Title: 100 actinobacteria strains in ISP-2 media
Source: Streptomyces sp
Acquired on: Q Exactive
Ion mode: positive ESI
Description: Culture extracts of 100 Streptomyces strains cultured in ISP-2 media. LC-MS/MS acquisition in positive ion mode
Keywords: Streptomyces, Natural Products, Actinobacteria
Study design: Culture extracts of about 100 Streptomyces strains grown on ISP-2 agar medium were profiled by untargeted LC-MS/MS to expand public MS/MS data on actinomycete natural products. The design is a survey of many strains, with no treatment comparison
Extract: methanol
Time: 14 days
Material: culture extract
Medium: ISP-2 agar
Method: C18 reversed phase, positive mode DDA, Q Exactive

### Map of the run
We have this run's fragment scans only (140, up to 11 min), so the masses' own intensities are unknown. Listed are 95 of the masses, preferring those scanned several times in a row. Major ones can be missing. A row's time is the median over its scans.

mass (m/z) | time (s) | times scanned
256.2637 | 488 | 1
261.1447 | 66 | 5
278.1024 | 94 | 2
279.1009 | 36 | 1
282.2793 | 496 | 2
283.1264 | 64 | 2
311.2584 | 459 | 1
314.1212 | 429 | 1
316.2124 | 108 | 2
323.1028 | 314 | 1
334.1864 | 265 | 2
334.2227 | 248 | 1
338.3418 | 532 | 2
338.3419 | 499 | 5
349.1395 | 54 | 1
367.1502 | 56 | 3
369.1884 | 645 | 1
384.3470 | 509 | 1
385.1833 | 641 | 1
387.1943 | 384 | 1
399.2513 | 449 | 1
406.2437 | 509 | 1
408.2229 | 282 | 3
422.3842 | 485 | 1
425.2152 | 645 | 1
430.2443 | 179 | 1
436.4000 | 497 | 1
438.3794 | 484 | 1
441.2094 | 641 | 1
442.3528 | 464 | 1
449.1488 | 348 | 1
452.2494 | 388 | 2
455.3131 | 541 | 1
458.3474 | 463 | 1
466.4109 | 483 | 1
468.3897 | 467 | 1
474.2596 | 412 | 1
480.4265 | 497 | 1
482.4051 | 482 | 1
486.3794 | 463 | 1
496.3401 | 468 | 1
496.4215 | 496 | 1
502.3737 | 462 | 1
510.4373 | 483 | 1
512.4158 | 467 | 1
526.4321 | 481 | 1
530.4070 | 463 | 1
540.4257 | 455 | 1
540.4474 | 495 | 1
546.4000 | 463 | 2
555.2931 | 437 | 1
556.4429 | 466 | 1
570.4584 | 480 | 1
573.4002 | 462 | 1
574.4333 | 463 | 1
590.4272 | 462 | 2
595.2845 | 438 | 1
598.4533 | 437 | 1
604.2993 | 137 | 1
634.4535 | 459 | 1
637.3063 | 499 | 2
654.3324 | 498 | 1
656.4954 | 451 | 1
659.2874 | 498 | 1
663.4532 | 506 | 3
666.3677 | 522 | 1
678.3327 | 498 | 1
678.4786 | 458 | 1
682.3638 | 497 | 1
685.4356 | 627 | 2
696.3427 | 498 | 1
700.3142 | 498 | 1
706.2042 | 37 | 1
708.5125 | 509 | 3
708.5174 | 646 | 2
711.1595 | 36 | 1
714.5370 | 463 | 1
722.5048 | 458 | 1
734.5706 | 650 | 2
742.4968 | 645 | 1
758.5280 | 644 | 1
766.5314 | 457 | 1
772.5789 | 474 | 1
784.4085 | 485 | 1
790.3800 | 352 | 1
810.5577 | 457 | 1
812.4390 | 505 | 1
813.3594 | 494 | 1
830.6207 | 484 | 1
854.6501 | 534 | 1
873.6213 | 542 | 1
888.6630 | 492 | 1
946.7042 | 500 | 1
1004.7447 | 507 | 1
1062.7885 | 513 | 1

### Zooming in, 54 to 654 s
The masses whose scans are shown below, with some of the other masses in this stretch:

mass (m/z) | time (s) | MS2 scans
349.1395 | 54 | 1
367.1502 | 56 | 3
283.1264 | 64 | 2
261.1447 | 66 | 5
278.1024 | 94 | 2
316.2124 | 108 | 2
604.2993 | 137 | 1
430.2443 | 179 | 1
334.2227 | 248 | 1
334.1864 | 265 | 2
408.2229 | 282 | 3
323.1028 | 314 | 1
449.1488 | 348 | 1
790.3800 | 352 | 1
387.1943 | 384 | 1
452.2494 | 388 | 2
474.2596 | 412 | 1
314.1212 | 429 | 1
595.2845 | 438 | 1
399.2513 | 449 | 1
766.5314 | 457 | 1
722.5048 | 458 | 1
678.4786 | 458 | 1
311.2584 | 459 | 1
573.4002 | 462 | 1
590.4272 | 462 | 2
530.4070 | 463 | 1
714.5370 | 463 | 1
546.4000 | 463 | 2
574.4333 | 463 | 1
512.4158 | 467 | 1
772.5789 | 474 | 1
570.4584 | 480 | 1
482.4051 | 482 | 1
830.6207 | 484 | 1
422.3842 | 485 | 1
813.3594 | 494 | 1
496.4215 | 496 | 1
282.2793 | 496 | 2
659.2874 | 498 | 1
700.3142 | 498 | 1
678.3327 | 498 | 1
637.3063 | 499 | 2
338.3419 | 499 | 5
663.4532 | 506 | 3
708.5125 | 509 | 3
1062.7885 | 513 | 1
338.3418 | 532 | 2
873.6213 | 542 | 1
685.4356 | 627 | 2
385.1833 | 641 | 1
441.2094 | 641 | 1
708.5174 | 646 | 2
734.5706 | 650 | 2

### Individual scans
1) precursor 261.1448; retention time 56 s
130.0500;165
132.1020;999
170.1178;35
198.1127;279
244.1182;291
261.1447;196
Neutral losses: NH3 to 244.1182, C5H7NO3 to 132.1020. [M+H]+ of C11H20N2O5; a weak lead is gamma-Glutamylleucine, CC(C)CC(NC(=O)CCC(N)C(=O)O)C(=O)O or something close to it. Confidence 0.67.

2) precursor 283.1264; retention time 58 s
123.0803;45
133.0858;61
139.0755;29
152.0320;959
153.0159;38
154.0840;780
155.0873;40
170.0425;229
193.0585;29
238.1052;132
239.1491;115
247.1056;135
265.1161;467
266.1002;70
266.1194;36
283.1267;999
Appears at about the same time as scan 1, and together they fit one molecule, C11H20N2O5, as [M+H]+ there and [M+Na]+ here. Neutral losses: H2O to 265.1161, 2 H2O to 247.1056, CH3NO to 238.1052, C5H7NO3 to 154.0840. [M+Na]+ of C11H20N2O5; a weak lead is gamma-Glutamylleucine, CC(C)CC(NC(=O)CCC(N)C(=O)O)C(=O)O or something close to it. Confidence 0.53.
Chance of each structure for C11H20N2O5 [M+Na]+: gamma-Glutamylleucine, CC(C)CC(NC(=O)CCC(N)C(=O)O)C(=O)O: 15%; gamma-Glu-Ile, CCC(C)C(NC(=O)CCC(N)C(=O)O)C(=O)O: 5%; something else: 80%

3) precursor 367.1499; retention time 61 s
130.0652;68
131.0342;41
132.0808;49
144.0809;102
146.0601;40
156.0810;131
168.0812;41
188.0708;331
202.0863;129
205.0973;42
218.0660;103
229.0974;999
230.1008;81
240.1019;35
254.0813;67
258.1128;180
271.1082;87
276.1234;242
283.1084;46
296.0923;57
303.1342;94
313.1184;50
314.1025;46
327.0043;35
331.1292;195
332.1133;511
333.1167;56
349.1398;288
Neutral losses: H2O to 349.1398, H2O + NH3 to 332.1133, 2 H2O to 331.1292. [M+H]+ of C17H22N2O7; probably 1-beta-D-Glucopyranosyl-L-tryptophan, NC(Cc1cn(C2OC(CO)C(O)C(O)C2O)c2ccccc12)C(=O)O or a near isomer. Confidence 0.84.

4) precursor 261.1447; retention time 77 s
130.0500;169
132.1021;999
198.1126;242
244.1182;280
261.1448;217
Neutral losses: NH3 to 244.1182, C5H7NO3 to 132.1021. [M+H]+ of C11H20N2O5; a weak lead is gamma-Glutamylleucine, CC(C)CC(NC(=O)CCC(N)C(=O)O)C(=O)O or something close to it. Confidence 0.67.

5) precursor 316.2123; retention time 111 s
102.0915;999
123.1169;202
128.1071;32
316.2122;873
C16H30NO5+; most likely C16H29NO5 as [M+H]+. No structure assigned. Confidence 0.91. Likely class: Fatty Acyls.
Chance of each structure for C16H29NO5 [M+H]+: COC(=O)CCC(=O)OCCN1C(C)(C)CC(O)CC1(C)C: 11%; CC1(C)CC(OC(=O)CCCC(=O)O)CC(C)(C)N1CCO (in silico): 3%; COC(=O)CCC(=O)OC1CC(C)(C)N(CCO)C(C)(C)C1 (in silico): 3%; something else: 83%

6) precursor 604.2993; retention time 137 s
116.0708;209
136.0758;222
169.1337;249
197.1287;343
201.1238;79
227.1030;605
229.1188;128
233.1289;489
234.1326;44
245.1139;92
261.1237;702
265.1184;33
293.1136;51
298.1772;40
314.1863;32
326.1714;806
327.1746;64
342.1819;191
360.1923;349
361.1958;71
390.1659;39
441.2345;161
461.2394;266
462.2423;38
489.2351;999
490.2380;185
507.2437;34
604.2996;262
[M+H]+ of C29H41N5O9; probably beta-casochemotide-1, CC(C)C(NC(=O)C1CCCN1C(=O)C(N)Cc1ccc(O)cc1)C(=O)NC(CCC(=O)O)C(=O)N1CCCC1C(=O)O or a near isomer. Confidence 0.74.

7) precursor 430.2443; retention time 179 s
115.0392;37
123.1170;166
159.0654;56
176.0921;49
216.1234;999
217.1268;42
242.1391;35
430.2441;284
[M+H]+ of C21H35NO8, probably COC(=O)CCC(=O)OCCN1C(C)(C)CC(OC(=O)CCC(=O)OC)CC1(C)C. Confidence 0.77.
Chance of each structure for C21H35NO8 [M+H]+: COC(=O)CCC(=O)OCCN1C(C)(C)CC(OC(=O)CCC(=O)OC)CC1(C)C: 77%; something else: 23%

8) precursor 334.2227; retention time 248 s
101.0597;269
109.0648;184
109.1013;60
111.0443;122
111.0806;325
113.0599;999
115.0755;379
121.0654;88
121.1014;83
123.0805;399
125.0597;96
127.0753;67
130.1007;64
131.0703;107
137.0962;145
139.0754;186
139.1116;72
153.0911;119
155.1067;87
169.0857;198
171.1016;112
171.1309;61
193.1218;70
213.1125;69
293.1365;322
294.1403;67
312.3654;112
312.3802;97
C16H32NO6+; most likely C16H28O6 as [M+NH4]+. No structure assigned. Confidence 0.85.

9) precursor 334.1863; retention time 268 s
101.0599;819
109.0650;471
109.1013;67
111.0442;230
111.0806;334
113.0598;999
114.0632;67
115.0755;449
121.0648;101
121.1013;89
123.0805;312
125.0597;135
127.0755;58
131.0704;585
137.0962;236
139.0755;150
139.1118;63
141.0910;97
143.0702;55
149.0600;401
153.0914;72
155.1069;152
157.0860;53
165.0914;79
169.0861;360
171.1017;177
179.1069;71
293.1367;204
C15H28NO7+; most likely C15H24O7 as [M+NH4]+. No structure assigned. Confidence 0.87.

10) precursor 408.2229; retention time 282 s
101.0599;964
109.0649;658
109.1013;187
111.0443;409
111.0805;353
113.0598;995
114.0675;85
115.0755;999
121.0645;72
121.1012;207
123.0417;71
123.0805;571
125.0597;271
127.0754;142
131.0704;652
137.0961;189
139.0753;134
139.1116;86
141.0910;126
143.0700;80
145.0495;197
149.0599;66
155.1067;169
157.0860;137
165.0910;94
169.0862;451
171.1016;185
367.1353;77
C18H34NO9+; most likely C18H30O9 as [M+NH4]+. No structure assigned. Confidence 0.76.

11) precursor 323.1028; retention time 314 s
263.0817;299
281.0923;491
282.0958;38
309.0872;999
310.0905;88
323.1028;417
Neutral losses: C2H2O to 281.0923, C2H4O2 to 263.0817. [M+H]+ of C18H14N2O4; best candidate, uncertain: COC(=O)c1cc2c([nH]c3ccccc32)c(-c2ccc(CO)o2)n1. Confidence 0.63.
Chance of each structure for C18H14N2O4 [M+H]+: COC(=O)c1cc2c([nH]c3ccccc32)c(-c2ccc(CO)o2)n1: 63%; something else: 37%

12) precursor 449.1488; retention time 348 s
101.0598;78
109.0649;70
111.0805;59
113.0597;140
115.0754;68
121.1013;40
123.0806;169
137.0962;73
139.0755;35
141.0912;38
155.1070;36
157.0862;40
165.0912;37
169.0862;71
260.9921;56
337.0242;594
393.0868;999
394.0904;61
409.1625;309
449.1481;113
Neutral losses: C4H8 to 393.0868. Small ions: 137.0962 C9H13O+, 115.0754 C6H11O2+, 111.0805 C7H11O+, 109.0649 C7H9O+, 101.0598 C5H9O2+.

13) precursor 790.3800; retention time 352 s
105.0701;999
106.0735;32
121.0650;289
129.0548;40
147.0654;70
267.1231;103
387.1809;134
Ion formula probably C44H56NO12+. Another ion of the same compound would help confirm this. Confidence 0.71.

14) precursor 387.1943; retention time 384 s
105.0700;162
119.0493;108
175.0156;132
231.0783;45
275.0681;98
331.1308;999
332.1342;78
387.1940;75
Neutral losses: C4H8 to 331.1308. Small ions: 105.0700 C8H9+.

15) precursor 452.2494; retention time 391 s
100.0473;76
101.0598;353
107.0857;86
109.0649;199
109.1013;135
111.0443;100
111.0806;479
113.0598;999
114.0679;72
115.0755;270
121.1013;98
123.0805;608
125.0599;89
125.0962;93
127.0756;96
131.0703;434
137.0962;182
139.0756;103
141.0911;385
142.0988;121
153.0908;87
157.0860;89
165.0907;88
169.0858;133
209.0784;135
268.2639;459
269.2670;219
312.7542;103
Ion formula probably C20H38NO10+. Another ion of the same compound would help confirm this. Confidence 0.82.

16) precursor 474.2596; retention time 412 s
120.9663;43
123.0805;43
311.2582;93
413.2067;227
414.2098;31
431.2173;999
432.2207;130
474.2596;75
A weak lead: LPE 16:1, C21H42NO7P, [M+Na]+. Confidence 0.52.

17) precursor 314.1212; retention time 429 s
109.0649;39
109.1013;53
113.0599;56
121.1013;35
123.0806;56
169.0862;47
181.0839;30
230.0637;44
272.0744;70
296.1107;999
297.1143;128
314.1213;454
Neutral losses: H2O to 296.1107. Ion formula probably C18H20NO2S+. Confidence 0.57.

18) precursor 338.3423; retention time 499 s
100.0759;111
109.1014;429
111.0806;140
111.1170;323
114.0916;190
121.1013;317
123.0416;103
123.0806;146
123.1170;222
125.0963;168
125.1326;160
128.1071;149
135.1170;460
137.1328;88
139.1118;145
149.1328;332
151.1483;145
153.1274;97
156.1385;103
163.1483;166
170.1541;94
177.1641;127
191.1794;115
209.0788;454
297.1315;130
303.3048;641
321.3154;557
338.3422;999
Level 3: C22H43NO | [M+H]+ | FA 22:1 amide or isomer. Double-bond position and branching are not determined.

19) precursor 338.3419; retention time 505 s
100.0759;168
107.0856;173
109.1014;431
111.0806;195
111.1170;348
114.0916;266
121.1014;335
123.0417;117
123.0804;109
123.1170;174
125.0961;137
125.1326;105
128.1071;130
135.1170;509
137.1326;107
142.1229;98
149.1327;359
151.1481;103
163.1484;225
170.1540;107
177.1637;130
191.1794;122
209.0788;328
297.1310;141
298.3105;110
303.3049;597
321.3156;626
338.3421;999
Level 3: C22H43NO | [M+H]+ | FA 22:1 amide or isomer. Double-bond position and branching are not determined.

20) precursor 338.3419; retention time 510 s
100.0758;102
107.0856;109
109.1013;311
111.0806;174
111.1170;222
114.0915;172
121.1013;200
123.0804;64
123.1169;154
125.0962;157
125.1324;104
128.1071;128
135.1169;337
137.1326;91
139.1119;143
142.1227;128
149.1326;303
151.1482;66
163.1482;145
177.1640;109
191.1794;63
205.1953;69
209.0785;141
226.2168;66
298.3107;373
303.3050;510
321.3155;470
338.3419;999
C22H43NO, [M+H]+: FA 22:1 amide or an isomer (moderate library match). The chain is known only by its carbons and double bonds.

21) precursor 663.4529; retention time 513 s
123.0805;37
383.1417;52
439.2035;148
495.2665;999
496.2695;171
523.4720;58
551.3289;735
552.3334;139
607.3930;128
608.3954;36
C42H63O4P, seen as [M+H]+. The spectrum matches Tris(2,4-di-tert-butylphenyl)phosphate, CC(C)(C)c1ccc(OP(=O)(Oc2ccc(C(C)(C)C)cc2C(C)(C)C)Oc2ccc(C(C)(C)C)cc2C(C)(C)C)c(C(C)(C)C)c1 (MSI level 2).

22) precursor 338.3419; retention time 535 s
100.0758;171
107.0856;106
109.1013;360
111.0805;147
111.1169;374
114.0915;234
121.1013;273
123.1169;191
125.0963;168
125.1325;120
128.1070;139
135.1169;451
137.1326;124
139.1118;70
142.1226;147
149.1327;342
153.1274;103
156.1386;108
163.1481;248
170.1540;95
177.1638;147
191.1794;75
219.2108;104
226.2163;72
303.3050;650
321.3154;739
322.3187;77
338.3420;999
[M+H]+ of FA 22:1 amide, C22H43NO; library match, given at the level the spectrum supports. The chain is known only by its carbons and double bonds.

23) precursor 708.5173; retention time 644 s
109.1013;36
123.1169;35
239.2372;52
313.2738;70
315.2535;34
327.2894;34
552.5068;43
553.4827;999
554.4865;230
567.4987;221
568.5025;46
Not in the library, but it fragments like PC 30:0 offset by +1.9793 = +O -CH2. (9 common, 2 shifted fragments) So [M+H]+ of C37H74NO9P. The scaffold is a hypothesis.

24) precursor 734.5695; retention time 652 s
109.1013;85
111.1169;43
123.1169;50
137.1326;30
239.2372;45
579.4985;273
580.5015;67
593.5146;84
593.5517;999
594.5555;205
[M+H]+ of PE 35:0, C40H80NO8P (rule-based lipid annotation). Only the total of carbons and double bonds is known.

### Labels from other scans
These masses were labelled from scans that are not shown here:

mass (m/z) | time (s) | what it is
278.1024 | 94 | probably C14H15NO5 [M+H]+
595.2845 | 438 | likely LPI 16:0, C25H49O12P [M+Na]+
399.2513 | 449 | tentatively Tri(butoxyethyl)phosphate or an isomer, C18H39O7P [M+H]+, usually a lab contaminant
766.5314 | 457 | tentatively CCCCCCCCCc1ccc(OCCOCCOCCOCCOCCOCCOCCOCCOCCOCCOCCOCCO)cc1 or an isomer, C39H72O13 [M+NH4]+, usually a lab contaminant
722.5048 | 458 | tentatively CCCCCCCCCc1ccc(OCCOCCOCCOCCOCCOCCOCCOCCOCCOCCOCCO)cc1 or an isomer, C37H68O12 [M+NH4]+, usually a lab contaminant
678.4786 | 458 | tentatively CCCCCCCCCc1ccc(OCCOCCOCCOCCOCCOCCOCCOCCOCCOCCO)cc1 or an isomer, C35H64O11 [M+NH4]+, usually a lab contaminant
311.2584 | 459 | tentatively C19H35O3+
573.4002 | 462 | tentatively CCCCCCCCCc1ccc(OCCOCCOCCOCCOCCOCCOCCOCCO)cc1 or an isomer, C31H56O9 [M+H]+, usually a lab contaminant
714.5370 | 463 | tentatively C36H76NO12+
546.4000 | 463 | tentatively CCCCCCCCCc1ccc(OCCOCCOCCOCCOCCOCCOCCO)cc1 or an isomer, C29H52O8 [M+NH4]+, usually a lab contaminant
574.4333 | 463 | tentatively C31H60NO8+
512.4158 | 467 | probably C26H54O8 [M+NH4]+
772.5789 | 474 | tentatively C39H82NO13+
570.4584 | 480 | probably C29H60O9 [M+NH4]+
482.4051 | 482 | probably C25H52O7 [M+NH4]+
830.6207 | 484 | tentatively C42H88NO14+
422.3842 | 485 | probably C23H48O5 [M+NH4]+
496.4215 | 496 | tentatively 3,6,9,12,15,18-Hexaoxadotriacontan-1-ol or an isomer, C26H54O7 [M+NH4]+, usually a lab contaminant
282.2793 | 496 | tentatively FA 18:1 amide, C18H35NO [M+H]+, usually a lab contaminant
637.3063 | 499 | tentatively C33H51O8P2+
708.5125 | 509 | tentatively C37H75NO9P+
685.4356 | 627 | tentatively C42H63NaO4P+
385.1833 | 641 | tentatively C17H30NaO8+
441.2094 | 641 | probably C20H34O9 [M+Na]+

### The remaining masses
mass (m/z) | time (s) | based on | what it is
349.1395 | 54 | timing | probably [M+H-H2O]+ of the molecule that gives 367.1502 (likely 1-beta-D-Glucopyranosyl-L-tryptophan or an isomer)
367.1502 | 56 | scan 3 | likely 1-beta-D-Glucopyranosyl-L-tryptophan or an isomer, C17H22N2O7 [M+H]+
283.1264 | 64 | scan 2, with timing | probably [M+Na]+ of the molecule that gives 261.1447 (tentatively gamma-Glutamylleucine or an isomer)
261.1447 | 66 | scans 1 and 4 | tentatively gamma-Glutamylleucine or an isomer, C11H20N2O5 [M+H]+
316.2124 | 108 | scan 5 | probably C16H29NO5 [M+H]+
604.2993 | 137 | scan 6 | likely beta-casochemotide-1 or an isomer, C29H41N5O9 [M+H]+
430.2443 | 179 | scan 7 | likely COC(=O)CCC(=O)OCCN1C(C)(C)CC(OC(=O)CCC(=O)OC)CC1(C)C, C21H35NO8 [M+H]+, usually a lab contaminant
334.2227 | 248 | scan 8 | probably C16H28O6 [M+NH4]+
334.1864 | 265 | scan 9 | probably C15H24O7 [M+NH4]+
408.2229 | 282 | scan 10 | probably C18H30O9 [M+NH4]+
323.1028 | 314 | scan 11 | tentatively COC(=O)c1cc2c([nH]c3ccccc32)c(-c2ccc(CO)o2)n1, C18H14N2O4 [M+H]+
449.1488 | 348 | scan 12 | unknown
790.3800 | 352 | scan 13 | tentatively C44H56NO12+
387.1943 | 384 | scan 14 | unknown
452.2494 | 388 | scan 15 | tentatively C20H38NO10+
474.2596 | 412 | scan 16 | tentatively LPE 16:1, C21H42NO7P [M+Na]+
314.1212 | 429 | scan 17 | tentatively C18H20NO2S+
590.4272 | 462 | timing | probably [M+NH4]+ of the molecule that gives 573.4002 (tentatively CCCCCCCCCc1ccc(OCCOCCOCCOCCOCCOCCOCCOCCO)cc1 or an isomer), usually a lab contaminant
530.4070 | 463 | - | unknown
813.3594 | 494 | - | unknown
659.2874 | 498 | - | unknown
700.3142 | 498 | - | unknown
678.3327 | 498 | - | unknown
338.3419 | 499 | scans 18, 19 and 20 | tentatively FA 22:1 amide or an isomer, C22H43NO [M+H]+, usually a lab contaminant
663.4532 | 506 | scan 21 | putatively Tris(2,4-di-tert-butylphenyl)phosphate, C42H63O4P [M+H]+, usually a lab contaminant
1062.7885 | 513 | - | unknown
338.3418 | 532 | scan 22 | putatively FA 22:1 amide, C22H43NO [M+H]+, usually a lab contaminant
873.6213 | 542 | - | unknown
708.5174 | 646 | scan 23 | probably C37H74NO9P [M+H]+
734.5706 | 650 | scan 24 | PE 35:0, C40H80NO8P [M+H]+

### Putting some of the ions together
- At 56 s, 2 masses probably come from one molecule, likely 1-beta-D-Glucopyranosyl-L-tryptophan or an isomer (C17H22N2O7): 367.1502 [M+H]+ and 349.1395 [M+H-H2O]+.
- At 66 s, 2 masses probably come from one molecule, tentatively gamma-Glutamylleucine or an isomer (C11H20N2O5): 261.1447 [M+H]+ and 283.1264 [M+Na]+.
- At 462 s, 2 masses probably come from one molecule, tentatively CCCCCCCCCc1ccc(OCCOCCOCCOCCOCCOCCOCCOCCO)cc1 or an isomer (C31H56O9), usually a lab contaminant: 573.4002 [M+H]+ and 590.4272 [M+NH4]+.